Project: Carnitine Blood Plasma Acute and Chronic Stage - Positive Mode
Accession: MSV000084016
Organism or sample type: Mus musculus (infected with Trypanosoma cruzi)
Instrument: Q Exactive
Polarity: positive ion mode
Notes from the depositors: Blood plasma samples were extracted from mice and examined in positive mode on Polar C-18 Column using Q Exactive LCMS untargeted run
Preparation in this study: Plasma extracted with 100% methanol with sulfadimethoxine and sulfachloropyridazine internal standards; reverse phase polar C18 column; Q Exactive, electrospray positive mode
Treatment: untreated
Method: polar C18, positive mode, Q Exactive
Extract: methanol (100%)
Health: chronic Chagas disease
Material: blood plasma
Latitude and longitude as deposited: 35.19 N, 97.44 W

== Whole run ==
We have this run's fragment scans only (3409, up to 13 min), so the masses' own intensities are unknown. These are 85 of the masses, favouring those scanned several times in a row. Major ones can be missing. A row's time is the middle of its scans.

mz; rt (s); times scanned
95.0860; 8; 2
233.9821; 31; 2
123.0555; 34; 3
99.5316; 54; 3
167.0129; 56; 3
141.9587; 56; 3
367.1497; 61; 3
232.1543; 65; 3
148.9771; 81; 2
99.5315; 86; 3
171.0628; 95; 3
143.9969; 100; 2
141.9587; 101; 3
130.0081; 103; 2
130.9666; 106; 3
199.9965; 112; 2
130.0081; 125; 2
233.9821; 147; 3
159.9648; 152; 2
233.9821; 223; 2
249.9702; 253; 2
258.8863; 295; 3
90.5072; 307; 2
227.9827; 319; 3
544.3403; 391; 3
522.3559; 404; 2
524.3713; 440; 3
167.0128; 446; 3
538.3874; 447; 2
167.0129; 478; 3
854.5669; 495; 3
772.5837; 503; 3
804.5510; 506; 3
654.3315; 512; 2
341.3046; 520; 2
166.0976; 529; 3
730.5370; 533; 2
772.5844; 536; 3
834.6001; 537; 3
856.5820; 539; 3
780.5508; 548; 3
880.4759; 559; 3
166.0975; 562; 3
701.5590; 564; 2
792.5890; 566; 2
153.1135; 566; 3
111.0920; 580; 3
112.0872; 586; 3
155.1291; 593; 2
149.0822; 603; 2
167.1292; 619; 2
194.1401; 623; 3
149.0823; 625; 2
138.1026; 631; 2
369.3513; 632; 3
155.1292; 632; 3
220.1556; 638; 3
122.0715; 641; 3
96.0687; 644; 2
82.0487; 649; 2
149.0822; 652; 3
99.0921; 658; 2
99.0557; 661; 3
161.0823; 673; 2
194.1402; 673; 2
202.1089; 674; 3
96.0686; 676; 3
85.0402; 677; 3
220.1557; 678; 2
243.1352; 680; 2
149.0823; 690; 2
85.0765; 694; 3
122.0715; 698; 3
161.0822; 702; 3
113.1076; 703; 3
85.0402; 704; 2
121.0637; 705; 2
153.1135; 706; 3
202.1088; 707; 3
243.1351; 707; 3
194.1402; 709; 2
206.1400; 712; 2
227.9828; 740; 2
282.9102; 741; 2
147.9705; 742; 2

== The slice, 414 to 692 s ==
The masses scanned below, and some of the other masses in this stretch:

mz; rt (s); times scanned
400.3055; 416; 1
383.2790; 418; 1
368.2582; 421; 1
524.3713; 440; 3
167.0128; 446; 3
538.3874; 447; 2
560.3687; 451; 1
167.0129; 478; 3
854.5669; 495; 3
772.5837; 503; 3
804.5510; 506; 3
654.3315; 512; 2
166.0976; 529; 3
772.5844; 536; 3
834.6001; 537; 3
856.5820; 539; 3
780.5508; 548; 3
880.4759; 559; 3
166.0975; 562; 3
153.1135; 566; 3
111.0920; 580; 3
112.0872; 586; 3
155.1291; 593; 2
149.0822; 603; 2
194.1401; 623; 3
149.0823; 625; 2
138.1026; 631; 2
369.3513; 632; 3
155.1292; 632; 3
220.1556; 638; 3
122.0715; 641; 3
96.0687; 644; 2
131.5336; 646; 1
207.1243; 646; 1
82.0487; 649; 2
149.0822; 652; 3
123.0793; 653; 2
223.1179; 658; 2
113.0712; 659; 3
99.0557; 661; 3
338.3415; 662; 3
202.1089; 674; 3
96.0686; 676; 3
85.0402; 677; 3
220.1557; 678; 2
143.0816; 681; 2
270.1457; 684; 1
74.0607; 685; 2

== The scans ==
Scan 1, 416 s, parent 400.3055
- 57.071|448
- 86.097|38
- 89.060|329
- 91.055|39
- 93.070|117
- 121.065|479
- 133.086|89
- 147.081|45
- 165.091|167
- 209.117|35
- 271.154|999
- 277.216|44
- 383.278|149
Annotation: [M+NH4]+ of C22H38O5, probably Triton X-45(n=4), CC(C)(C)CC(C)(C)c1ccc(OCCOCCOCCOCCO)cc1.
Peaks: 271.154 = C14H23O5+; 165.091 = C10H13O2+; 147.081 = C10H11O+; 121.065 = C8H9O+; 93.070 = C7H9+; 57.071 = C4H9+
Candidates for C22H38O5 [M+NH4]+, with the chance of each: Triton X-45(n=4), CC(C)(C)CC(C)(C)c1ccc(OCCOCCOCCOCCO)cc1, p=0.79; other, p=0.21

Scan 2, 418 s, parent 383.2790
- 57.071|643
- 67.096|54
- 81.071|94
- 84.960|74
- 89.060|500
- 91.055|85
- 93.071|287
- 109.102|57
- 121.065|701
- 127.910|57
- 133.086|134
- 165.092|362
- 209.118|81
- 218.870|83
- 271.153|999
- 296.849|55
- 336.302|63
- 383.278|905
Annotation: Appears at about the same time as scan 1, and together they fit one molecule, C22H38O5, as [M+NH4]+ there and [M+H]+ here. Without that clue: By mass alone: 133.086 C6H13O3+, 109.102 C8H13+, 93.071 C7H9+, 91.055 C7H7+, 89.060 C4H9O2+, 81.071 C6H9+, 57.071 C4H9+. Often a marker: 89.060 (polyethylene glycol unit); isomers are possible.

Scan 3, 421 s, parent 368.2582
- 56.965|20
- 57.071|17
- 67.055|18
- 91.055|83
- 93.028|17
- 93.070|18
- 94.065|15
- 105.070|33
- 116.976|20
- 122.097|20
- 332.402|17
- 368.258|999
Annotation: Tentative composition C24H34NO2+.
Peaks: 368.258 = C24H34NO2+ (precursor); 122.097 = C8H12N+; 105.070 = C8H9+; 94.065 = C6H8N+; 93.070 = C7H9+; 91.055 = C7H7+; 67.055 = C5H7+; 57.071 = C4H9+

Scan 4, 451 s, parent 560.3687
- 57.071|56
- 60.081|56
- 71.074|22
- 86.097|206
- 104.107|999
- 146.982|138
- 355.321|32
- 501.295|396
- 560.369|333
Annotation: A weak lead: LPC 19:0, C27H56NO7P, [M+Na]+.
Peaks: 560.369 = C27H56NNaO7P+ (precursor); 501.295 = C24H47NaO7P+ (C3H9N lost); 146.982 = C2H5NaO4P+; 104.107 = C5H14NO+; 86.097 = C5H12N+; 60.081 = C3H10N+; 57.071 = C4H9+

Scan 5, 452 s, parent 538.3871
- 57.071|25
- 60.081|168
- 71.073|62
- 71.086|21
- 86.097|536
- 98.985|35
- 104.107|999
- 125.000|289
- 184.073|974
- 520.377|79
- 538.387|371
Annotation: Appears at about the same time as scan 4, and the two masses fit one molecule, C27H56NO7P, as [M+Na]+ there and [M+H]+ here. Lipid: LPC 19:0 (C27H56NO7P, [M+H]+).
Peaks: 538.387 = C27H57NO7P+ (precursor); 520.377 = C27H55NO6P+ (H2O lost); 184.073 = C5H15NO4P+; 125.000 = C2H6O4P+; 104.107 = C5H14NO+; 86.097 = C5H12N+; 60.081 = C3H10N+

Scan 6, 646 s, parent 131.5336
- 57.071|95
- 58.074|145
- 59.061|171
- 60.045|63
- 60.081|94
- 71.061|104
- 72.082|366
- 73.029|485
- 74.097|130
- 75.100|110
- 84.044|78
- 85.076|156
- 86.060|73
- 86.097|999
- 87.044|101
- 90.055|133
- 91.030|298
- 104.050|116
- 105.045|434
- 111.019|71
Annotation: No annotation.

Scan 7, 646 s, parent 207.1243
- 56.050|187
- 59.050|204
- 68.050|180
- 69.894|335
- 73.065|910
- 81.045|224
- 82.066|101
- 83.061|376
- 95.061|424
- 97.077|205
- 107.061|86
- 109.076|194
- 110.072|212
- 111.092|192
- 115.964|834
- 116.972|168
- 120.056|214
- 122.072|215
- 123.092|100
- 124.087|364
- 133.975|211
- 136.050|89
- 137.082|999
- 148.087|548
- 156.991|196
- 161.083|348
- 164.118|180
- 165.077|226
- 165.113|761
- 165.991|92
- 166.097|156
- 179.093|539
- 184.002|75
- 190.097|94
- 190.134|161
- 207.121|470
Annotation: Tentative composition C10H15N4O+. A better scan would help confirm this.
Peaks: 179.093 = C8H11N4O+ (C2H4 lost); 166.097 = C8H12N3O+ (C2H3N lost); 165.113 = C8H13N4+ (C2H2O lost); 165.077 = C7H9N4O+ (C3H6 lost); 164.118 = C9H14N3+ (HNCO lost); 161.083 = C8H9N4+ (C2H6O lost); 148.087 = C8H10N3+ (C2H5NO lost); 137.082 = C6H9N4+ (C4H6O lost); 136.050 = C6H6N3O+ (C4H9N lost); 124.087 = C6H10N3+ (C4H5NO lost); 123.092 = C7H11N2+ (C3H4N2O lost); 122.072 = C6H8N3+ (C4H7NO lost); 120.056 = C6H6N3+ (C4H9NO lost); 111.092 = C6H11N2+ (C4H4N2O lost); 110.072 = C5H8N3+ (C5H7NO lost); 109.076 = C6H9N2+ (C4H6N2O lost); 107.061 = C6H7N2+; 97.077 = C5H9N2+; 95.061 = C5H7N2+; 83.061 = C4H7N2+; 82.066 = C5H8N+; 81.045 = C4H5N2+; 73.065 = C4H9O+; 68.050 = C4H6N+; 59.050 = C3H7O+; 56.050 = C3H6N+

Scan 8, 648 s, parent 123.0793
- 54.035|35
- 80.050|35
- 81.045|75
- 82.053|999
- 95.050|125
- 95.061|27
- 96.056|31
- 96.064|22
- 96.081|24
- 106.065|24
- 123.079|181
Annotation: By mass alone: 95.050 C6H7O+, 81.045 C4H5N2+.

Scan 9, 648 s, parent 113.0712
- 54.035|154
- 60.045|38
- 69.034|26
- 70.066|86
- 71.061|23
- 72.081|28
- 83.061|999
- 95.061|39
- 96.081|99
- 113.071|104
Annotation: Likely formula C5H8N2O ([M+H]+, ion C5H9N2O+).
Peaks: 113.071 = C5H9N2O+ (precursor); 83.061 = C4H7N2+ (CH2O lost); 70.066 = C4H8N+ (HNCO lost); 54.035 = C3H4N+ (C2H5NO lost)

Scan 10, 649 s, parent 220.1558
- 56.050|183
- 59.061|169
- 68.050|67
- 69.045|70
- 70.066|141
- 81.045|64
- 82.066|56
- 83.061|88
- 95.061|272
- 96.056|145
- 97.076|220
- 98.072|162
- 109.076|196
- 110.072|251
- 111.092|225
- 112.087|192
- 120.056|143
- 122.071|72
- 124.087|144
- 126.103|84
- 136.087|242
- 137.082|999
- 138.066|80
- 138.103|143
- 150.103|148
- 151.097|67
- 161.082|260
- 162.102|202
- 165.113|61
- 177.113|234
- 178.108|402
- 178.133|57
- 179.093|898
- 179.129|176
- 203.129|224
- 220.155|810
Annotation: Tentative composition C11H18N5+.
Peaks: 220.155 = C11H18N5+ (precursor); 203.129 = C11H15N4+ (NH3 lost); 179.129 = C9H15N4+ (C2H3N lost); 162.102 = C9H12N3+ (C2H6N2 lost); 161.082 = C8H9N4+ (C3H9N lost); 151.097 = C7H11N4+ (C4H7N lost); 150.103 = C8H12N3+ (C3H6N2 lost); 138.103 = C7H12N3+ (C4H6N2 lost); 137.082 = C6H9N4+ (C5H9N lost); 136.087 = C7H10N3+ (C4H8N2 lost); 126.103 = C6H12N3+ (C5H6N2 lost); 124.087 = C6H10N3+ (C5H8N2 lost); 122.071 = C6H8N3+ (C5H10N2 lost); 120.056 = C6H6N3+; 112.087 = C5H10N3+; 111.092 = C6H11N2+; 110.072 = C5H8N3+; 109.076 = C6H9N2+; 98.072 = C4H8N3+; 97.076 = C5H9N2+; 96.056 = C4H6N3+; 95.061 = C5H7N2+; 83.061 = C4H7N2+; 82.066 = C5H8N+; 81.045 = C4H5N2+; 70.066 = C4H8N+; 69.045 = C3H5N2+; 68.050 = C4H6N+; 59.061 = C2H7N2+; 56.050 = C3H6N+

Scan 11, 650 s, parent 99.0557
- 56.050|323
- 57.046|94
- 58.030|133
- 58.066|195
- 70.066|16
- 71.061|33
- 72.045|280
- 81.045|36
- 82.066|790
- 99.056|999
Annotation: Likely formula C4H6N2O ([M+H]+, ion C4H7N2O+).

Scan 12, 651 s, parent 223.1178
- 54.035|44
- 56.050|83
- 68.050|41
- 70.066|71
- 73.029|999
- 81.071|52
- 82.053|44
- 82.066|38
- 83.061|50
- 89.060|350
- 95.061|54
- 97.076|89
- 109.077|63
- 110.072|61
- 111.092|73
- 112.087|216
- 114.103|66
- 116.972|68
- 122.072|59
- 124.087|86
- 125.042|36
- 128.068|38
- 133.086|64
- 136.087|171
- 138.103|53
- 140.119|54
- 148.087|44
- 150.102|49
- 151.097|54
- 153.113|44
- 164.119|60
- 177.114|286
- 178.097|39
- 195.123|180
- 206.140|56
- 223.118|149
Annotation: [M+H]+ of C9H18O6, probably 2-[2-[2-(2-hydroxyethoxy)ethoxy]ethoxy]ethyl formate, O=COCCOCCOCCOCCO.
Peaks: 223.118 = C9H19O6+ (precursor); 195.123 = C8H19O5+ (CO lost); 151.097 = C6H15O4+ (C3H4O2 lost); 133.086 = C6H13O3+ (C3H6O3 lost); 89.060 = C4H9O2+; 81.071 = C6H9+; 73.029 = C3H5O2+
Candidates for C9H18O6 [M+H]+, with the chance of each: 2-[2-[2-(2-hydroxyethoxy)ethoxy]ethoxy]ethyl formate, O=COCCOCCOCCOCCO, p=0.75; other, p=0.25

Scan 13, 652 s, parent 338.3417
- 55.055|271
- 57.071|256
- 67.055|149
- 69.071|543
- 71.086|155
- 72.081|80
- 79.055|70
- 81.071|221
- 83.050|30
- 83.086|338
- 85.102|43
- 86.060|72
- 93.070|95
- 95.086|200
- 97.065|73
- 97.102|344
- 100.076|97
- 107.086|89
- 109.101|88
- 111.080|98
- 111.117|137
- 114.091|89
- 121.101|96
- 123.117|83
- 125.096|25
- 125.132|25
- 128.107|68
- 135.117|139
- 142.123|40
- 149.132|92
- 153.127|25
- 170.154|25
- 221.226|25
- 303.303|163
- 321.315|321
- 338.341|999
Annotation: Likely formula C22H43NO ([M+H]+, ion C22H44NO+). Class: Fatty Acyls.
Peaks: 338.341 = C22H44NO+ (precursor); 321.315 = C22H41O+ (NH3 lost); 221.226 = C16H29+; 170.154 = C10H20NO+; 153.127 = C10H17O+; 149.132 = C11H17+; 142.123 = C8H16NO+; 135.117 = C10H15+; 128.107 = C7H14NO+; 125.132 = C9H17+; 125.096 = C8H13O+; 123.117 = C9H15+; 121.101 = C9H13+; 114.091 = C6H12NO+; 111.117 = C8H15+; 111.080 = C7H11O+; 109.101 = C8H13+; 107.086 = C8H11+; 100.076 = C5H10NO+; 97.102 = C7H13+; 97.065 = C6H9O+; 95.086 = C7H11+; 93.070 = C7H9+; 86.060 = C4H8NO+; 85.102 = C6H13+; 83.086 = C6H11+; 83.050 = C5H7O+; 81.071 = C6H9+; 79.055 = C6H7+; 72.081 = C4H10N+; 71.086 = C5H11+; 69.071 = C5H9+; 67.055 = C5H7+; 57.071 = C4H9+; 55.055 = C4H7+

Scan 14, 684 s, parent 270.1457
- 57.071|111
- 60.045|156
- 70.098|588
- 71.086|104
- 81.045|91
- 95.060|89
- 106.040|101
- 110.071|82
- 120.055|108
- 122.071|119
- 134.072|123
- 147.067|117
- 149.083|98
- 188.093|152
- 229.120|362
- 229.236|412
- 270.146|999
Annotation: Tentative composition C13H16N7+. A better scan would help confirm this.
Peaks: 270.146 = C13H16N7+ (precursor); 229.120 = C11H13N6+ (C2H3N lost); 188.093 = C9H10N5+ (C4H6N2 lost); 149.083 = C7H9N4+; 147.067 = C7H7N4+; 134.072 = C7H8N3+; 122.071 = C6H8N3+; 120.055 = C6H6N3+; 110.071 = C5H8N3+; 106.040 = C5H4N3+; 95.060 = C5H7N2+; 81.045 = C4H5N2+; 71.086 = C5H11+; 57.071 = C4H9+

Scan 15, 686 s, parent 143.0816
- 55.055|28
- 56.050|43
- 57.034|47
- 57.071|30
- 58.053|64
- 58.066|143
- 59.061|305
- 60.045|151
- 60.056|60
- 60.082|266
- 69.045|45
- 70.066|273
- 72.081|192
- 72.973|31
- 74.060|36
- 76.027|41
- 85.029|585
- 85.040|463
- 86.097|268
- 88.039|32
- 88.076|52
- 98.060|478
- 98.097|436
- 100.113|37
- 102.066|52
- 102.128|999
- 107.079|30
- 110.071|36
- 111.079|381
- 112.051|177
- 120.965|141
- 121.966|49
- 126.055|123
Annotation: The ion is C6H11N2O2+.
Peaks: 126.055 = C6H8NO2+ (NH3 lost); 98.060 = C5H8NO+ (CH3NO lost); 88.076 = C4H10NO+ (C2HNO lost); 85.040 = C3H5N2O+ (C3H6O lost); 85.029 = C4H5O2+ (C2H6N2 lost); 72.081 = C4H10N+ (C2HNO2 lost); 70.066 = C4H8N+ (C2H3NO2 lost); 69.045 = C3H5N2+ (C3H6O2 lost); 60.082 = C3H10N+ (C3HNO2 lost); 60.045 = C2H6NO+ (C4H5NO lost); 59.061 = C2H7N2+ (C4H4O2 lost); 58.066 = C3H8N+ (C3H3NO2 lost); 57.034 = C3H5O+ (C3H6N2O lost); 56.050 = C3H6N+ (C3H5NO2 lost)

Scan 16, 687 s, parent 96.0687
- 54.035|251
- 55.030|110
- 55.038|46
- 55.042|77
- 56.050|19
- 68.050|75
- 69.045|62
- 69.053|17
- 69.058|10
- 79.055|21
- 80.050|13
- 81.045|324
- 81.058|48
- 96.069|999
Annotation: By mass alone: 81.045 C4H5N2+, 69.045 C3H5N2+, 68.050 C4H6N+, 56.050 C3H6N+, 55.030 C2H3N2+, 54.035 C3H4N+.

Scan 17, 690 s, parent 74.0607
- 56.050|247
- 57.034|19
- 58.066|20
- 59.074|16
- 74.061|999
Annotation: The ion is C3H8NO+.
Peaks: 74.061 = C3H8NO+ (precursor); 57.034 = C3H5O+ (NH3 lost); 56.050 = C3H6N+ (H2O lost)
Candidates for C3H7NO [M+H]+, with the chance of each: N-Methylacetamide, CNC(C)=O, p=0.17; Acetone oxime, CC(C)=NO, p=0.07; 3-methylaziridin-2-ol, CC1NC1O, p=0.04; Oxazolidine, C1COCN1, p=0.03; other, p=0.69

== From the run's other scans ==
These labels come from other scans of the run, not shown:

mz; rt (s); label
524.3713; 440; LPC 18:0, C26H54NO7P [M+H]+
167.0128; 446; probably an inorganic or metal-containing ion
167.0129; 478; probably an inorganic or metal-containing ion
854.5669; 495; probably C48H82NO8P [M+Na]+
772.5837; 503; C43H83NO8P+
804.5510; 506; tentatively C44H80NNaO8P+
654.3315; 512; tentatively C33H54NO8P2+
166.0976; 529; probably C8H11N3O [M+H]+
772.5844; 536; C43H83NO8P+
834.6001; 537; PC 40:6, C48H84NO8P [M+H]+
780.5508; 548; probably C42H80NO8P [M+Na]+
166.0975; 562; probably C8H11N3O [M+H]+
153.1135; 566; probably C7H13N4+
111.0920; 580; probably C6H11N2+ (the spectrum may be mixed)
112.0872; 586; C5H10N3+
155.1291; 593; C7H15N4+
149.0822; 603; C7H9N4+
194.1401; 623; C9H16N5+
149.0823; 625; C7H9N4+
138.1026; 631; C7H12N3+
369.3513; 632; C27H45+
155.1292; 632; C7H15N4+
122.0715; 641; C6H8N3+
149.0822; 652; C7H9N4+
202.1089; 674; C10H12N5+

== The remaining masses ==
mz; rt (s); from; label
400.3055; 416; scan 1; likely Triton X-45(n=4), C22H38O5 [M+NH4]+, usually a lab contaminant
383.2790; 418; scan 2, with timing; probably [M+H]+ of the molecule that gives 400.3055 (likely Triton X-45(n=4)), usually a lab contaminant
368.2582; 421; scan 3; tentatively C24H34NO2+
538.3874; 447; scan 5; LPC 19:0, C27H56NO7P [M+H]+
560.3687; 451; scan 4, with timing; probably [M+Na]+ of the molecule that gives 538.3874 (LPC 19:0)
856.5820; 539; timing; probably [M+Na]+ of the molecule that gives 834.6001 (PC 40:6)
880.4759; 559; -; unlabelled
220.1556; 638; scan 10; tentatively C11H18N5+
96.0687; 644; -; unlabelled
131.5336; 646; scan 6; unlabelled
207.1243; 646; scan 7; tentatively C10H15N4O+
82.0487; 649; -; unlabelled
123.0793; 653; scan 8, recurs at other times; unlabelled (perhaps background, or a peak's tail)
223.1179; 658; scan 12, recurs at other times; likely 2-[2-[2-(2-hydroxyethoxy)ethoxy]ethoxy]ethyl formate, C9H18O6 [M+H]+, usually a lab contaminant (perhaps background, or a peak's tail)
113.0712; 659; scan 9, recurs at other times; probably C5H8N2O [M+H]+ (perhaps background, or a peak's tail)
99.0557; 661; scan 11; probably C4H6N2O [M+H]+
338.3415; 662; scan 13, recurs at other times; probably C22H43NO [M+H]+ (perhaps background, or a peak's tail)
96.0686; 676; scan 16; unlabelled
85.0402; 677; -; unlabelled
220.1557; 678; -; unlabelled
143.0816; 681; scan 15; C6H11N2O2+
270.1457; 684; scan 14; tentatively C13H16N7+
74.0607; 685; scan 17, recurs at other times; C3H8NO+ (perhaps background, or a peak's tail)

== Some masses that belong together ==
- At 416 s, 2 masses probably come from one molecule, likely Triton X-45(n=4) (C22H38O5), usually a lab contaminant: 400.3055 [M+NH4]+ and 383.2790 [M+H]+.
- At 447 s, 2 masses probably come from one molecule, LPC 19:0 (C27H56NO7P): 538.3874 [M+H]+ and 560.3687 [M+Na]+.
- At 537 s, 2 masses probably come from one molecule, PC 40:6 (C48H84NO8P): 834.6001 [M+H]+ and 856.5820 [M+Na]+.